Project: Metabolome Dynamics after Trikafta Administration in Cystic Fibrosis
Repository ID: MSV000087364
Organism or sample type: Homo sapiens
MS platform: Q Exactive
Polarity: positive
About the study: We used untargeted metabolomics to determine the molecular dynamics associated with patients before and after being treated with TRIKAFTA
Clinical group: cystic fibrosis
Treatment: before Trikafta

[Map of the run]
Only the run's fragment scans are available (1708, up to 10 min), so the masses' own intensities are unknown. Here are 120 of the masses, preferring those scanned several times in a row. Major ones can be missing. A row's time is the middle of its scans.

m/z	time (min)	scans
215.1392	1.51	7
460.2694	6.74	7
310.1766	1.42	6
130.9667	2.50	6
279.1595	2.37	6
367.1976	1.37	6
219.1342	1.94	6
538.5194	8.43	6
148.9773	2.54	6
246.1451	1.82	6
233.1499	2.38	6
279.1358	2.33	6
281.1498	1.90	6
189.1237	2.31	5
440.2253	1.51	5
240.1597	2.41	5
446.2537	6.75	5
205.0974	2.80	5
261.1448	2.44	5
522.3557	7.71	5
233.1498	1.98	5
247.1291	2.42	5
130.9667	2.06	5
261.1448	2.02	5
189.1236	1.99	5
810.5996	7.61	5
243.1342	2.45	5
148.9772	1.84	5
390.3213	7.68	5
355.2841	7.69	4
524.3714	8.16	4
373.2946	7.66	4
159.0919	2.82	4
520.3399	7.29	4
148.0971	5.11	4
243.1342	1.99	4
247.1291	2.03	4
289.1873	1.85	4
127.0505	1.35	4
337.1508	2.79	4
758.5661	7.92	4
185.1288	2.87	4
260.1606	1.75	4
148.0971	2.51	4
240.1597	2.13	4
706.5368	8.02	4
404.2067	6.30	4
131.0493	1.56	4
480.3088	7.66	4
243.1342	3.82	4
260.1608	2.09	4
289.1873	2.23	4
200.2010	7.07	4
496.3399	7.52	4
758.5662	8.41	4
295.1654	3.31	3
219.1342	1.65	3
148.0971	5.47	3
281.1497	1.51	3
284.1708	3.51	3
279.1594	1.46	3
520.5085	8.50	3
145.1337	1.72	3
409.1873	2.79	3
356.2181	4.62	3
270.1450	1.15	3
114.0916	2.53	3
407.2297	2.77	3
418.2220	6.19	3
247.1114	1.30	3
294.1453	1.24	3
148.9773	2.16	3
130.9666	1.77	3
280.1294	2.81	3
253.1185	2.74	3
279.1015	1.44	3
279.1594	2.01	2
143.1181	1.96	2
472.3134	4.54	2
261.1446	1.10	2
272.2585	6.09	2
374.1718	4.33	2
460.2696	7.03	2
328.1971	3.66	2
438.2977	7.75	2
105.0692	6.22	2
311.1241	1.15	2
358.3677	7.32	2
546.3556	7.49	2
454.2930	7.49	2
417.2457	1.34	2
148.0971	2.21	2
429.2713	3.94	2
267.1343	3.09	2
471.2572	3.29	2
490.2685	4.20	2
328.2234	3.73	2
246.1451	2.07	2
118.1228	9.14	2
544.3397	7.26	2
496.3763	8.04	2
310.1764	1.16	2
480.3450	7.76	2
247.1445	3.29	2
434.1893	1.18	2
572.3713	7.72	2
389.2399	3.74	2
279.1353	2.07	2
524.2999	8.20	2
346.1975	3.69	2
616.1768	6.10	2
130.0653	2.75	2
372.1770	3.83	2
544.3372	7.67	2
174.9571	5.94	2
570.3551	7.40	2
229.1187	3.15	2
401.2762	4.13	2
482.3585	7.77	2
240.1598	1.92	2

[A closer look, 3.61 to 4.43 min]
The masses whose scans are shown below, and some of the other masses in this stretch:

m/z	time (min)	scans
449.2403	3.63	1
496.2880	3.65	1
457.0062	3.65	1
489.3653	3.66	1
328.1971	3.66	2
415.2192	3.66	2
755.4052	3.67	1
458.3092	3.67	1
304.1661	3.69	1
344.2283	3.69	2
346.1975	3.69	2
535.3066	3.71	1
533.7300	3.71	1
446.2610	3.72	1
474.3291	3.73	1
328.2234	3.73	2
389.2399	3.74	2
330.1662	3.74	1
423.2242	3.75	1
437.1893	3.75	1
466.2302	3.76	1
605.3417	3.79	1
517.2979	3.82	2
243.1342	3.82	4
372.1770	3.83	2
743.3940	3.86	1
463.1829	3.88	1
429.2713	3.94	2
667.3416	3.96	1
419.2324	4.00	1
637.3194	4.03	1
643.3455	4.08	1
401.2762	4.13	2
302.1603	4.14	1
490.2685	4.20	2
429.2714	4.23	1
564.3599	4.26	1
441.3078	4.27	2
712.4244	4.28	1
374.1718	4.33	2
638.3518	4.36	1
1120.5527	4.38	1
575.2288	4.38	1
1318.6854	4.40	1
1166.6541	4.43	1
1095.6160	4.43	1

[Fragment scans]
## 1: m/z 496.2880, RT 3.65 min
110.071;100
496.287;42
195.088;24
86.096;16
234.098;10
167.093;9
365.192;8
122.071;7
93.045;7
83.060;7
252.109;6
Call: Likely formula C22H37N7O6 ([M+H]+, ion C22H38N7O6+). (p = 0.99). Class: Polypeptides.
Fragment ions: m/z 496.287 precursor | m/z 365.192 C16H25N6O4+ | m/z 252.109 C10H14N5O3+ | m/z 234.098 C10H12N5O2+ | m/z 195.088 C8H11N4O2+ | m/z 167.093 C7H11N4O+ | m/z 122.071 C6H8N3+ | m/z 110.071 C5H8N3+ | m/z 93.045 C5H5N2+ | m/z 86.096 C5H12N+ | m/z 83.060 C4H7N2+

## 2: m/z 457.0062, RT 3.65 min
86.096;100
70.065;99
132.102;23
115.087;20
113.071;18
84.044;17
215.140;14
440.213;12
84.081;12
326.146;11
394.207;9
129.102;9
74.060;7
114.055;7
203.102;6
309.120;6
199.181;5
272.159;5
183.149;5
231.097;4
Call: Small ions: 132.102 C6H14NO2+, 129.102 C6H13N2O+, 115.087 C5H11N2O+, 114.055 C5H8NO2+, 113.071 C5H9N2O+, 86.096 C5H12N+, 84.081 C5H10N+, 84.044 C4H6NO+, 74.060 C3H8NO+, 70.065 C4H8N+. Often a marker: 86.096 (leucine or isoleucine immonium), 84.044 (glutamate or glutamine fragment), 70.065 (proline immonium); isomers are possible. Formula: undetermined. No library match.

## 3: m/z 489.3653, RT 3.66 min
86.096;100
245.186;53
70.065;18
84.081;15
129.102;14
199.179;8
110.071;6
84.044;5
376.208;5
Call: Ion formula C24H49N4O6+; adduct and structure open. (p = 0.98).
Fragment ions: m/z 245.186 C12H25N2O3+ | m/z 129.102 C6H13N2O+ | m/z 110.071 C5H8N3+ | m/z 86.096 C5H12N+ | m/z 84.081 C5H10N+ | m/z 84.044 C4H6NO+ | m/z 70.065 C4H8N+

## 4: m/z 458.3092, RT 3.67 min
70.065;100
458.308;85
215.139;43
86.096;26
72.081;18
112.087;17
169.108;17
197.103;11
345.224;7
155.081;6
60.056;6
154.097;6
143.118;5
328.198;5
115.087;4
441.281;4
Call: Likely formula C20H39N7O5 ([M+H]+, ion C20H40N7O5+). (p = 0.89).
Fragment ions: m/z 458.308 precursor | m/z 441.281 C20H37N6O5+ | m/z 345.224 C14H29N6O4+ | m/z 328.198 C14H26N5O4+ | m/z 215.139 C10H19N2O3+ | m/z 197.103 C8H13N4O2+ | m/z 169.108 C7H13N4O+ | m/z 155.081 C7H11N2O2+ | m/z 154.097 C7H12N3O+ | m/z 143.118 C7H15N2O+ | m/z 115.087 C5H11N2O+ | m/z 112.087 C5H10N3+ | m/z 86.096 C5H12N+ | m/z 72.081 C4H10N+ | m/z 70.065 C4H8N+

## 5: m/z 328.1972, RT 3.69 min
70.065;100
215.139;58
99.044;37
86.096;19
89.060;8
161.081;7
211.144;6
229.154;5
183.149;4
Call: Ion formula C13H30NO8+; adduct and structure open. (p = 0.95).
Fragment ions: m/z 161.081 C7H13O4+ | m/z 99.044 C5H7O2+ | m/z 89.060 C4H9O2+

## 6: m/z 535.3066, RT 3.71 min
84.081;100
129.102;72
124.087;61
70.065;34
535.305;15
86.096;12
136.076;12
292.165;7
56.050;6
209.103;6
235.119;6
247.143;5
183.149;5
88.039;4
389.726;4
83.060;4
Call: Tentative composition C22H43N6O9+. This ion alone may not settle the call. (p = 0.57).
Fragment ions: m/z 535.305 precursor | m/z 292.165 C15H22N3O3+ | m/z 247.143 C14H19N2O2+ | m/z 235.119 C11H15N4O2+ | m/z 209.103 C9H13N4O2+ | m/z 183.149 C10H19N2O+ | m/z 136.076 C8H10NO+ | m/z 129.102 C6H13N2O+ | m/z 124.087 C6H10N3+ | m/z 88.039 C3H6NO2+ | m/z 86.096 C5H12N+ | m/z 84.081 C5H10N+ | m/z 83.060 C4H7N2+ | m/z 70.065 C4H8N+ | m/z 56.050 C3H6N+

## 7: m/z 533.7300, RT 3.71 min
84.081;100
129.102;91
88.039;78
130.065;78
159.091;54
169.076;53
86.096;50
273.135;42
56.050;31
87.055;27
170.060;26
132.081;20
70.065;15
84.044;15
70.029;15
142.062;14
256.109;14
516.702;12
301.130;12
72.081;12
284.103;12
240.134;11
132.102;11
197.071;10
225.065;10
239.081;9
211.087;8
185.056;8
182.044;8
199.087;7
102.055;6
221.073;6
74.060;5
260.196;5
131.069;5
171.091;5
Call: Mass differences fit NH3 to 516.702. Small ions: 159.091 C10H11N2+, 132.102 C6H14NO2+, 132.081 C9H10N+, 130.065 C9H8N+, 129.102 C6H13N2O+, 102.055 C4H8NO2+, 88.039 C3H6NO2+, 87.055 C3H7N2O+, 86.096 C5H12N+, 84.081 C5H10N+, 84.044 C4H6NO+, 74.060 C3H8NO+, 72.081 C4H10N+, 70.065 C4H8N+, 70.029 C3H4NO+, 56.050 C3H6N+. Often a marker: 159.091 (tryptophan immonium), 130.065 (indole methylene), 86.096 (leucine or isoleucine immonium); isomers are possible. Formula: undetermined. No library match.

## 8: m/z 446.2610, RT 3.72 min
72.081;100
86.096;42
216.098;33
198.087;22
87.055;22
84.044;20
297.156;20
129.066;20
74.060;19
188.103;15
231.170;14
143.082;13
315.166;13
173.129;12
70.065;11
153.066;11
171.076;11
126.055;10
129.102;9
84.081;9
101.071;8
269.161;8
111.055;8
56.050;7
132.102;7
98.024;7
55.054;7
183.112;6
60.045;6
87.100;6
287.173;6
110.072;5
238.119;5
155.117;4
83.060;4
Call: Tentative composition C19H36N5O7+. (p = 0.84).
Fragment ions: m/z 315.166 C13H23N4O5+ | m/z 297.156 C13H21N4O4+ | m/z 269.161 C12H21N4O3+ | m/z 238.119 C11H16N3O3+ | m/z 231.170 C11H23N2O3+ | m/z 216.098 C8H14N3O4+ | m/z 198.087 C8H12N3O3+ | m/z 188.103 C7H14N3O3+ | m/z 183.112 C9H15N2O2+ | m/z 173.129 C8H17N2O2+ | m/z 171.076 C7H11N2O3+ | m/z 153.066 C7H9N2O2+ | m/z 143.082 C6H11N2O2+ | m/z 132.102 C6H14NO2+ | m/z 129.102 C6H13N2O+ | m/z 129.066 C5H9N2O2+ | m/z 126.055 C6H8NO2+ | m/z 111.055 C5H7N2O+ | m/z 110.072 C5H8N3+ | m/z 101.071 C4H9N2O+ | m/z 98.024 C4H4NO2+ | m/z 87.055 C3H7N2O+ | m/z 86.096 C5H12N+ | m/z 84.081 C5H10N+ | m/z 84.044 C4H6NO+ | m/z 83.060 C4H7N2+ | m/z 74.060 C3H8NO+ | m/z 72.081 C4H10N+ | m/z 70.065 C4H8N+ | m/z 60.045 C2H6NO+ | m/z 56.050 C3H6N+ | m/z 55.054 C4H7+

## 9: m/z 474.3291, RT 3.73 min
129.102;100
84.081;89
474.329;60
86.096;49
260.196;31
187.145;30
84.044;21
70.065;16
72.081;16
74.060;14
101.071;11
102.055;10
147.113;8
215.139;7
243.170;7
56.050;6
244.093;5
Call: Ion formula C22H44N5O6+; adduct and structure open. (p = 1.00).
Fragment ions: m/z 474.329 precursor | m/z 260.196 C12H26N3O3+ | m/z 244.093 C9H14N3O5+ | m/z 243.170 C12H23N2O3+ | m/z 215.139 C10H19N2O3+ | m/z 187.145 C9H19N2O2+ | m/z 147.113 C6H15N2O2+ | m/z 129.102 C6H13N2O+ | m/z 102.055 C4H8NO2+ | m/z 101.071 C4H9N2O+ | m/z 86.096 C5H12N+ | m/z 84.081 C5H10N+ | m/z 84.044 C4H6NO+ | m/z 74.060 C3H8NO+ | m/z 72.081 C4H10N+ | m/z 70.065 C4H8N+ | m/z 56.050 C3H6N+

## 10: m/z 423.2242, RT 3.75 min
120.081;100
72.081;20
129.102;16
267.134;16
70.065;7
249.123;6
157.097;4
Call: Likely formula C20H30N4O6 ([M+H]+, ion C20H31N4O6+). (p = 1.00).
Structure candidates for C20H30N4O6 [M+H]+, most likely first: CC(C)C(NC(=O)CN)C(=O)NC(Cc1ccccc1)C(=O)NC(C(=O)O)C(C)O (in silico), p=0.17 | not listed, p=0.83
Fragment ions: m/z 267.134 C13H19N2O4+ | m/z 249.123 C13H17N2O3+ | m/z 157.097 C7H13N2O2+ | m/z 129.102 C6H13N2O+ | m/z 120.081 C8H10N+ | m/z 72.081 C4H10N+ | m/z 70.065 C4H8N+

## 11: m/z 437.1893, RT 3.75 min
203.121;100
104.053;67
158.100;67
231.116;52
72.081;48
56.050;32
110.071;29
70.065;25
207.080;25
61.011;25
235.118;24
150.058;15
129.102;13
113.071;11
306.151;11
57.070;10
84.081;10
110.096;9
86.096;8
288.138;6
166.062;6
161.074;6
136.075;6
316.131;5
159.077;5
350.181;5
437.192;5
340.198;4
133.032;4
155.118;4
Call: Likely formula C17H32N4O5S2 ([M+H]+, ion C17H33N4O5S2+). (p = 0.99).
Structure candidates for C17H32N4O5S2 [M+H]+, most likely first: CSCCC(N)C(=O)NC(C(=O)NCC(=O)NC(CCSC)C(=O)O)C(C)C (in silico), p=0.23 | not listed, p=0.77
Fragment ions: m/z 437.192 precursor | m/z 306.151 C15H22N4OS+• | m/z 288.138 C12H22N3O3S+ | m/z 231.116 C10H19N2O2S+ | m/z 203.121 C9H19N2OS+ | m/z 166.062 C7H8N3O2+ | m/z 161.074 C6H13N2OS+ | m/z 159.077 C6H11N2O3+ | m/z 158.100 C8H16NS+ | m/z 155.118 C8H15N2O+ | m/z 150.058 C5H12NO2S+ | m/z 136.075 C8H10NO+ | m/z 133.032 C5H9O2S+ | m/z 129.102 C6H13N2O+ | m/z 113.071 C5H9N2O+ | m/z 110.096 C7H12N+ | m/z 110.071 C5H8N3+ | m/z 104.053 C4H10NS+ | m/z 86.096 C5H12N+ | m/z 84.081 C5H10N+ | m/z 72.081 C4H10N+ | m/z 70.065 C4H8N+ | m/z 61.011 C2H5S+ | m/z 57.070 C4H9+ | m/z 56.050 C3H6N+

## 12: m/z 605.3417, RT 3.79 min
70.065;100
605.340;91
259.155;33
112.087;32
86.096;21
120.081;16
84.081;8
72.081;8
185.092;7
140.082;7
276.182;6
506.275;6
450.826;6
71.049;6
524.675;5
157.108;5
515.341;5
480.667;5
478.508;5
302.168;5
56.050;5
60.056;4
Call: Likely formula C28H44N8O7 ([M+H]+, ion C28H45N8O7+). (p = 0.94).
Structure candidates for C28H44N8O7 [M+H]+, most likely first: CC(C)C(NC(=O)C(CO)NC(=O)C1CCCN1C(=O)C(Cc1ccccc1)NC(=O)C(N)CCCNC(=N)N)C(=O)O (in silico), p=0.21 | not listed, p=0.79
Fragment ions: m/z 605.340 precursor | m/z 302.168 C8H24N5O7+ | m/z 276.182 C14H22N5O+ | m/z 185.092 C8H13N2O3+ | m/z 157.108 C6H13N4O+ | m/z 140.082 C6H10N3O+ | m/z 120.081 C8H10N+ | m/z 112.087 C5H10N3+ | m/z 86.096 C5H12N+ | m/z 84.081 C5H10N+ | m/z 72.081 C4H10N+ | m/z 71.049 C4H7O+ | m/z 70.065 C4H8N+ | m/z 56.050 C3H6N+

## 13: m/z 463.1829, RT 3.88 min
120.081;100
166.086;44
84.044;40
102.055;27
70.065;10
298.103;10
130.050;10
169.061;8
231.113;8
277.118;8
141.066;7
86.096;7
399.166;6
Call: Likely formula C21H26N4O8 ([M+H]+, ion C21H27N4O8+). (p = 0.91).
Structure candidates, most likely first: O=C(O)CCC(NC(=O)CNC(=O)C1CCC(=O)N1)C(=O)NC(Cc1ccccc1)C(=O)O as [M+H]+ (in silico), p=0.17 | NCC(=O)NC(CCC(=O)O)C(=O)NC(CCC(=O)O)C(=O)NC(Cc1ccccc1)C(=O)O as [M+H-H2O]+ (in silico), p=0.03 | not listed, p=0.80
Fragment ions: m/z 399.166 C20H23N4O5+ | m/z 298.103 C12H16N3O6+ | m/z 277.118 C14H17N2O4+ | m/z 231.113 C13H15N2O2+ | m/z 169.061 C7H9N2O3+ | m/z 166.086 C9H12NO2+ | m/z 141.066 C6H9N2O2+ | m/z 130.050 C5H8NO3+ | m/z 120.081 C8H10N+ | m/z 102.055 C4H8NO2+ | m/z 86.096 C5H12N+ | m/z 84.044 C4H6NO+ | m/z 70.065 C4H8N+

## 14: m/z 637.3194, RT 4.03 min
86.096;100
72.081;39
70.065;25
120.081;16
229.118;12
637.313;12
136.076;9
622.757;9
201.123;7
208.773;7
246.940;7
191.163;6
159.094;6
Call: Small ions: 136.076 C8H10NO+, 120.081 C8H10N+, 86.096 C5H12N+, 72.081 C4H10N+, 70.065 C4H8N+. Often a marker: 120.081 (phenylalanine immonium), 86.096 (leucine or isoleucine immonium), 70.065 (proline immonium); isomers are possible. Formula: undetermined. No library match.

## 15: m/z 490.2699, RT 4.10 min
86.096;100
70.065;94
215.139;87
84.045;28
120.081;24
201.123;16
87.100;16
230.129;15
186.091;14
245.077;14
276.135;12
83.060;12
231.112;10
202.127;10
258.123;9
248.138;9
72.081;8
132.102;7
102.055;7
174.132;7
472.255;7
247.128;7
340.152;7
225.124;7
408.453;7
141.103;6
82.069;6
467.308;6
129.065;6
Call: Small ions: 132.102 C6H14NO2+, 129.065 C5H9N2O2+, 120.081 C8H10N+, 102.055 C4H8NO2+, 86.096 C5H12N+, 84.045 C4H6NO+, 83.060 C4H7N2+, 72.081 C4H10N+, 70.065 C4H8N+. Often a marker: 120.081 (phenylalanine immonium), 86.096 (leucine or isoleucine immonium), 84.045 (glutamate or glutamine fragment); isomers are possible. Formula candidates: C29H36N3O4+ 0.37. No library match.

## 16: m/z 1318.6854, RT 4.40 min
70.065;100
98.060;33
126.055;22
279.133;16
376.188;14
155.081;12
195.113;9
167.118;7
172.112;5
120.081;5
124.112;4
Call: Small ions: 172.112 C12H14N+, 167.118 C9H15N2O+, 126.055 C6H8NO2+, 98.060 C5H8NO+, 70.065 C4H8N+. Often a marker: 70.065 (proline immonium); isomers are possible. Formula: undetermined. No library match.

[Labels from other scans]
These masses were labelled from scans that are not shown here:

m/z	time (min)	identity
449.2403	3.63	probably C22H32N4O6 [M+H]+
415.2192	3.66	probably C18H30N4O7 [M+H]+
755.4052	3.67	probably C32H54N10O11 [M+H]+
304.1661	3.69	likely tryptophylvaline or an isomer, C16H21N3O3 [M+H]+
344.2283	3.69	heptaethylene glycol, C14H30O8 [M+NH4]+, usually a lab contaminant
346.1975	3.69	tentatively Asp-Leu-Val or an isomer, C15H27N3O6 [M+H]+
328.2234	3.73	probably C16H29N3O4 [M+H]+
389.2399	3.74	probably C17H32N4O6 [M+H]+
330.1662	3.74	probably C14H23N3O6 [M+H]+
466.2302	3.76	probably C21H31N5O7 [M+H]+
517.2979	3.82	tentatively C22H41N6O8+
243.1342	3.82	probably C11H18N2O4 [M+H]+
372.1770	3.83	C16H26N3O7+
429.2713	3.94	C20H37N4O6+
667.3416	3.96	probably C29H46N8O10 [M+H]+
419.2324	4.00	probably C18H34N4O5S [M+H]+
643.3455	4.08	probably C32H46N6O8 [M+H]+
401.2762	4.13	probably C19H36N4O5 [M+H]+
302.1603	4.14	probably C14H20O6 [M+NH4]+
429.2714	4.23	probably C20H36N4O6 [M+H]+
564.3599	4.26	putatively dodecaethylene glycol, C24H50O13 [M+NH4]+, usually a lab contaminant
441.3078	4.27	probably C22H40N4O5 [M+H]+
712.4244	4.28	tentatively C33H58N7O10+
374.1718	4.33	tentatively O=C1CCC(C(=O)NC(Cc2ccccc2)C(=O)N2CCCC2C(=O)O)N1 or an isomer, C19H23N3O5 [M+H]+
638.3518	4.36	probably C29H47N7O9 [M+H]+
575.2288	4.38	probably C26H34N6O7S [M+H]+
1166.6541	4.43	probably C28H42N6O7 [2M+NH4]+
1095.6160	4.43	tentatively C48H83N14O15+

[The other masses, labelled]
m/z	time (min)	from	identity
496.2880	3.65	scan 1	probably C22H37N7O6 [M+H]+
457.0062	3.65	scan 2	unknown
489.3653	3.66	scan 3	C24H49N4O6+
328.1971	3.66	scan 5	C13H30NO8+
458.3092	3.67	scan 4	probably C20H39N7O5 [M+H]+
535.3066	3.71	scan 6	tentatively C22H43N6O9+
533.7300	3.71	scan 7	unknown
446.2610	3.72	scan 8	tentatively C19H36N5O7+
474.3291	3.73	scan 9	C22H44N5O6+
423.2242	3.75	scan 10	probably C20H30N4O6 [M+H]+
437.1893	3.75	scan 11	probably C17H32N4O5S2 [M+H]+
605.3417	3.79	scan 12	probably C28H44N8O7 [M+H]+
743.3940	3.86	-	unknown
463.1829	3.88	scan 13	probably C21H26N4O8 [M+H]+
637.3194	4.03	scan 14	unknown
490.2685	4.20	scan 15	unknown
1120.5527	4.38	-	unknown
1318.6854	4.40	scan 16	unknown